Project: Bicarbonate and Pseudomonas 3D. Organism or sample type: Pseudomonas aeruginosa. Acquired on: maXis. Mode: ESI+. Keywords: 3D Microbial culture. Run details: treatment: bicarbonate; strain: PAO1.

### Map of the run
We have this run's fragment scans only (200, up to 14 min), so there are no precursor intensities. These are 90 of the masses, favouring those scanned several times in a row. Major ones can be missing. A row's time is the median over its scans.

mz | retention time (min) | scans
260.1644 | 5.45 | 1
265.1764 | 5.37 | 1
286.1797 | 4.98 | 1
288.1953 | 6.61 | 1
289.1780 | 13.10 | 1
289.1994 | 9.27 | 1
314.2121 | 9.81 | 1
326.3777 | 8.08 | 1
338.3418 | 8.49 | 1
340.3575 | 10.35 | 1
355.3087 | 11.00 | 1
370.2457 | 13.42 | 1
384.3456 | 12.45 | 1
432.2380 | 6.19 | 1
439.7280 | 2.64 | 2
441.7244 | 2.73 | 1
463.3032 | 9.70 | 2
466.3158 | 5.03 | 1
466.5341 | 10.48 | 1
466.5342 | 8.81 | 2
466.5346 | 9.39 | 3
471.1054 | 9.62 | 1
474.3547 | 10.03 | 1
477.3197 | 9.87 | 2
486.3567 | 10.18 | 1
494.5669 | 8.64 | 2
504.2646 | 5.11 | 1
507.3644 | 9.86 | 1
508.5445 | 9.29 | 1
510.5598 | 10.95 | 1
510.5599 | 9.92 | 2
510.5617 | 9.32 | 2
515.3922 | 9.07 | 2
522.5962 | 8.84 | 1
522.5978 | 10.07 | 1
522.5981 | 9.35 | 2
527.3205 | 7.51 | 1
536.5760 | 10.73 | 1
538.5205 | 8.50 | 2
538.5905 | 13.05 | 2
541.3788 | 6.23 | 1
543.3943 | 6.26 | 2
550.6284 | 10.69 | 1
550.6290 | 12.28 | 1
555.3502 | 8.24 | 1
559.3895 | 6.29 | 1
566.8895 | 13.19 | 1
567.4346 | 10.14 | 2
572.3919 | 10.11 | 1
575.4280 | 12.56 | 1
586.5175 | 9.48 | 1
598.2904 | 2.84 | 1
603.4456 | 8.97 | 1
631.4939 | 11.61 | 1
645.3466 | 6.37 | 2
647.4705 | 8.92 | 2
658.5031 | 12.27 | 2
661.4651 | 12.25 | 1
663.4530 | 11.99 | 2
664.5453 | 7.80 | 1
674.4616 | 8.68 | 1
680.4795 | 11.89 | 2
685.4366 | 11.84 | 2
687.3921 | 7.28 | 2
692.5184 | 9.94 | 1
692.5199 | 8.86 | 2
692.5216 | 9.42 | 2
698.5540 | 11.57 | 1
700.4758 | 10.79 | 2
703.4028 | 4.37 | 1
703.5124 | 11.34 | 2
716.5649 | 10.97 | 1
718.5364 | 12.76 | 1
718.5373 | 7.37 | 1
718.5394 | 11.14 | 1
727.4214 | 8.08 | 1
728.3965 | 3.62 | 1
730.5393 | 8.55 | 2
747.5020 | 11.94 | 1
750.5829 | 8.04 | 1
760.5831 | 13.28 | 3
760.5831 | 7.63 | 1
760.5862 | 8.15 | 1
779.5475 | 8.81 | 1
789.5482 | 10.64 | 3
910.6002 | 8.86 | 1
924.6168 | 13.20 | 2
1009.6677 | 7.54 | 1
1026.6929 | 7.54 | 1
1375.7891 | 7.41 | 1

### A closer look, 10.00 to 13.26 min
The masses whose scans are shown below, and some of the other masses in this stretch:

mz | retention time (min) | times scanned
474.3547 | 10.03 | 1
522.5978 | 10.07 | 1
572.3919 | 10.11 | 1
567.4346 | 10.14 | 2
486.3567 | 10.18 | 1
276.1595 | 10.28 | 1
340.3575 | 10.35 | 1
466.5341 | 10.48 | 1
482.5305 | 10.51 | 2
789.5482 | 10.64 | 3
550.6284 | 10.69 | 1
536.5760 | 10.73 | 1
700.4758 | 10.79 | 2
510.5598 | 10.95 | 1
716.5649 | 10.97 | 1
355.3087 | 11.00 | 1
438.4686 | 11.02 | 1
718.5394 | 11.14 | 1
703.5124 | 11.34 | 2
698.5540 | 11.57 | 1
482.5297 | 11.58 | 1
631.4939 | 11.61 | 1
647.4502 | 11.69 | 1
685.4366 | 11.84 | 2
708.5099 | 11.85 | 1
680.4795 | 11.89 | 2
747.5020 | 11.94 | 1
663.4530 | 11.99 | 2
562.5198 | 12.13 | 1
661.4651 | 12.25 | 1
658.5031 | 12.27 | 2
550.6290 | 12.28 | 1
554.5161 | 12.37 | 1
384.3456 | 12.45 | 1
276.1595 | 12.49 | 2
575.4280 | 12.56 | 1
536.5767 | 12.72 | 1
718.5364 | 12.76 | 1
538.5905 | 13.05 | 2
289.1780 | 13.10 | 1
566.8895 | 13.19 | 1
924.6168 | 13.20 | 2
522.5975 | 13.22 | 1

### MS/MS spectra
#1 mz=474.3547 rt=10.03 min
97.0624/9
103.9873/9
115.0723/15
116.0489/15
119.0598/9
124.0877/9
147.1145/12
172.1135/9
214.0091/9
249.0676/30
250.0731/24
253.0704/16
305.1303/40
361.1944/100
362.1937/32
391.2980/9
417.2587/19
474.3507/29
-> Small ions: 119.0598 C7H7N2+, 116.0489 C8H6N+. No confident formula. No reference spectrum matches.

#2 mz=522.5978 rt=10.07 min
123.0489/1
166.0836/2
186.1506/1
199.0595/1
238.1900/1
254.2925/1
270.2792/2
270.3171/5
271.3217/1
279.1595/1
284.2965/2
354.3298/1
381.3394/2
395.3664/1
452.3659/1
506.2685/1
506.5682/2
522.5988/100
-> Best ion formula, uncertain: C36H76N+.

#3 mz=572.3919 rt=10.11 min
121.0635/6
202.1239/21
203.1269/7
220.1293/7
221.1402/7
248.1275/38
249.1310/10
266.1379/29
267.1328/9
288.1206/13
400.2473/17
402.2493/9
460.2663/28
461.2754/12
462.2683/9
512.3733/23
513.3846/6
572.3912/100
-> Ranked ion formulas (unconfirmed): C29H54N3O8+, score 0.08. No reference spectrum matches.

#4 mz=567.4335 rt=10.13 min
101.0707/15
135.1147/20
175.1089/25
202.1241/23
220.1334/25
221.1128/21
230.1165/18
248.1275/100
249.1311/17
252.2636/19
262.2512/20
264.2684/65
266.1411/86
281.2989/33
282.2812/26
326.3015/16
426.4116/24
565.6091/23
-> Precursor loses C2H8NO4P to 426.4116. Small ions: 101.0707 C4H9N2O+. No confident formula. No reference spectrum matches.

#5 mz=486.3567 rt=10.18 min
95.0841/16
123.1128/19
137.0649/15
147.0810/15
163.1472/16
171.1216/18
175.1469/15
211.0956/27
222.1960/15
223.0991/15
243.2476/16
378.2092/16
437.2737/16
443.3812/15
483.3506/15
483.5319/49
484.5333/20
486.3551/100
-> Best ion formula, uncertain: C28H49NNaO4+. This ion alone may not settle the call.

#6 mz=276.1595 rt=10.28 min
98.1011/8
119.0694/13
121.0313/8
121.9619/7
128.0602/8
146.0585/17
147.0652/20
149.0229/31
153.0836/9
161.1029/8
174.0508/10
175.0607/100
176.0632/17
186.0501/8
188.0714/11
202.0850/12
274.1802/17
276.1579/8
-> The ion is C16H22NO3+. A better scan would help confirm this. Some main peaks are unassigned, so the spectrum may be mixed.

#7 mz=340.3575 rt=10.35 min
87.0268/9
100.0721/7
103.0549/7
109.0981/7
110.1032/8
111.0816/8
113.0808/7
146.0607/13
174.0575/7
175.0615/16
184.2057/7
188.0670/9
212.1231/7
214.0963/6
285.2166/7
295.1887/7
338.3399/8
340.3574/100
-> Best ion formula, uncertain: C22H46NO+. A better scan would help confirm this.

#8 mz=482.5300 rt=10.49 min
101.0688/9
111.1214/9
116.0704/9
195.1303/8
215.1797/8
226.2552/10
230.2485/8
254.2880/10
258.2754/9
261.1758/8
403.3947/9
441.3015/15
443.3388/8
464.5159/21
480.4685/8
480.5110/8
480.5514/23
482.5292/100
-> Best ion formula, uncertain: C32H68NO+. A better scan would help confirm this.

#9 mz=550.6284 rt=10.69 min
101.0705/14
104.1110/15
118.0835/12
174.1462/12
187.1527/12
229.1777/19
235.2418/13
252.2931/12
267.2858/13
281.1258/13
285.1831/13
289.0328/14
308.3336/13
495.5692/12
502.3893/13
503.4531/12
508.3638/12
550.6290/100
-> Best ion formula, uncertain: C38H80N+. Some main peaks are unassigned, so the spectrum may be mixed.

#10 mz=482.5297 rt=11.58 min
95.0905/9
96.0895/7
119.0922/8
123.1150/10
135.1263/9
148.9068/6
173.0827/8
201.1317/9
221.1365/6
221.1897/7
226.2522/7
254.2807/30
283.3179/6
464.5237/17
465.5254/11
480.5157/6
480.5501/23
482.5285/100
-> Best ion formula, uncertain: C32H68NO+. A better scan would help confirm this.

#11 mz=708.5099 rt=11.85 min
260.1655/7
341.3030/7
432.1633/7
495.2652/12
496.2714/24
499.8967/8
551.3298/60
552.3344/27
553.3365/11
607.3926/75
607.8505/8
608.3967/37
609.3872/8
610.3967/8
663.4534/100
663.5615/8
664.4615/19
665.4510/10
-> Precursor loses C2H7N to 663.4534. No confident formula. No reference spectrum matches.

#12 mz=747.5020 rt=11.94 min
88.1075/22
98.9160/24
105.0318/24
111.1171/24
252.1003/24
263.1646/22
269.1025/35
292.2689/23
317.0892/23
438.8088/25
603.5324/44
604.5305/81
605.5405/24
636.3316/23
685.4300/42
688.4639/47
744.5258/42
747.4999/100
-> Best ion formula, uncertain: C43H71O10+. A better scan would help confirm this. Some main peaks are unassigned, so the spectrum may be mixed.

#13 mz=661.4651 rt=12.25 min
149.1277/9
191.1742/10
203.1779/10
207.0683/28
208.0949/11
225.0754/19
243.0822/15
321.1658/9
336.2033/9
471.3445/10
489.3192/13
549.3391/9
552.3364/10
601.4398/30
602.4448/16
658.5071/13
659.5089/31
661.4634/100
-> Precursor loses C2H4O2 to 601.4398. Small ions: 149.1277 C6H17N2O2+. No confident formula. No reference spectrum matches.

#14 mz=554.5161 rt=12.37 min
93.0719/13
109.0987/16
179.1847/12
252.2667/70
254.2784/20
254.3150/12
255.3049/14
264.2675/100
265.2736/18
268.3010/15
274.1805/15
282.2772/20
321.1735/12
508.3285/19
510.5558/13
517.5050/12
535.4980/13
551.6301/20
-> A weak lead: Cer 34:1;O3, C34H67NO4, [M+H]+.

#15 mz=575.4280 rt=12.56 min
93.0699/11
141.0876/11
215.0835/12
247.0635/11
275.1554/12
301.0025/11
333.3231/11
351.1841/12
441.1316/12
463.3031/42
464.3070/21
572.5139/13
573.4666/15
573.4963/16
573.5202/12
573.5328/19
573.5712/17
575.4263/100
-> Best ion formula, uncertain: C33H60NaO6+. A better scan would help confirm this. Some main peaks are unassigned, so the spectrum may be mixed.

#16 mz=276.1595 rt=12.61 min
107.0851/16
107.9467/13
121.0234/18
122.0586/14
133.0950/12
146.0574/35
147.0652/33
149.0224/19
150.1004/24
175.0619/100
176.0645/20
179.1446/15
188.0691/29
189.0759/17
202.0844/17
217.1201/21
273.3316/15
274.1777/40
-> Likely formula C16H21NO3 ([M+H]+, ion C16H22NO3+). Some main peaks are unassigned, so the spectrum may be mixed.

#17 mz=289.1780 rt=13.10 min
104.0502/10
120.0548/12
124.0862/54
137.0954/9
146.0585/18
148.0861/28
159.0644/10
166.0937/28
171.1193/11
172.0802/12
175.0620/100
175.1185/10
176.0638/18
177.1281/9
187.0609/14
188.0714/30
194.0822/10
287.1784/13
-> Best ion formula, uncertain: C18H25O3+. This spectrum alone may not be enough to confirm it. Some main peaks are unassigned, so the spectrum may be mixed.

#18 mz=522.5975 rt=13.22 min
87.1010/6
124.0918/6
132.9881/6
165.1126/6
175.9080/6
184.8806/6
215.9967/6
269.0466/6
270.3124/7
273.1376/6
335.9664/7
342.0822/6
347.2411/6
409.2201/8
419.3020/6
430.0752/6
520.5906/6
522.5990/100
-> Best ion formula, uncertain: C36H76N+.

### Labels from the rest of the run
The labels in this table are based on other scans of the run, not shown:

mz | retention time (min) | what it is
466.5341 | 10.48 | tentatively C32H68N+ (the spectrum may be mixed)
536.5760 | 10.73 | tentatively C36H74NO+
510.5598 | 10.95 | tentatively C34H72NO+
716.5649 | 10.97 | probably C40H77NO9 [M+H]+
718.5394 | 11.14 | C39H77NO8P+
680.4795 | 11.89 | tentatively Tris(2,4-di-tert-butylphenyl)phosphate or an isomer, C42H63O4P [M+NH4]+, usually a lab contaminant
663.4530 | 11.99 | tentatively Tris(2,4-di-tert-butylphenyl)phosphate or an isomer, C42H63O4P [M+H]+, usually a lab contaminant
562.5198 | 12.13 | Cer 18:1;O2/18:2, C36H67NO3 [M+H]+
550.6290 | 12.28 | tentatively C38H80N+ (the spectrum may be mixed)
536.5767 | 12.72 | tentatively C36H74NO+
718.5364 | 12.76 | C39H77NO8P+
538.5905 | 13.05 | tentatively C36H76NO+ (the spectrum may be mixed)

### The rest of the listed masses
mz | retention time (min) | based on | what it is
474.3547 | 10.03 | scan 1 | unknown
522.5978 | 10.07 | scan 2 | tentatively C36H76N+
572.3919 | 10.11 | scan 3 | unknown
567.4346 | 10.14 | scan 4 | unknown
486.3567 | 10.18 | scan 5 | tentatively C28H49NNaO4+
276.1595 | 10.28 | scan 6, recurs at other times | probably C16H22NO3+ (the spectrum may be mixed) (perhaps background, or a peak's tail)
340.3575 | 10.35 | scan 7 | tentatively C22H46NO+
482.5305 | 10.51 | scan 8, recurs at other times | tentatively C32H68NO+ (perhaps background, or a peak's tail)
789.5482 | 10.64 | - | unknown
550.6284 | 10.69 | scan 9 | tentatively C38H80N+ (the spectrum may be mixed)
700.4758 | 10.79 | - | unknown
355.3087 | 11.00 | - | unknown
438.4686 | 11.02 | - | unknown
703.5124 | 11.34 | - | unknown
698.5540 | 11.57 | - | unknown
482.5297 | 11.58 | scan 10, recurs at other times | tentatively C32H68NO+ (perhaps background, or a peak's tail)
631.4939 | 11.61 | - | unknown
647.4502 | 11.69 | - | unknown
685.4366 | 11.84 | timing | probably [M+Na]+ of the molecule that gives 680.4795 (tentatively Tris(2,4-di-tert-butylphenyl)phosphate or an isomer), usually a lab contaminant
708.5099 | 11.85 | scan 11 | unknown
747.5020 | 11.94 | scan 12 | tentatively C43H71O10+ (the spectrum may be mixed)
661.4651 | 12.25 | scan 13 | unknown
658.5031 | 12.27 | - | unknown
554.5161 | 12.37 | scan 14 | tentatively Cer 34:1;O3, C34H67NO4 [M+H]+
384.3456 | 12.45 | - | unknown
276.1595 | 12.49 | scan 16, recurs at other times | probably C16H21NO3 [M+H]+ (the spectrum may be mixed) (perhaps background, or a peak's tail)
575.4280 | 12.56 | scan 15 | tentatively C33H60NaO6+ (the spectrum may be mixed)
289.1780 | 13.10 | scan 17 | tentatively C18H25O3+ (the spectrum may be mixed)
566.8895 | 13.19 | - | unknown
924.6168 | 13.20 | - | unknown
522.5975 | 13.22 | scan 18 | tentatively C36H76N+

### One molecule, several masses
- At 11.89 min, 2 masses probably come from one molecule, tentatively Tris(2,4-di-tert-butylphenyl)phosphate or an isomer (C42H63O4P), usually a lab contaminant: 680.4795 [M+NH4]+ and 685.4366 [M+Na]+.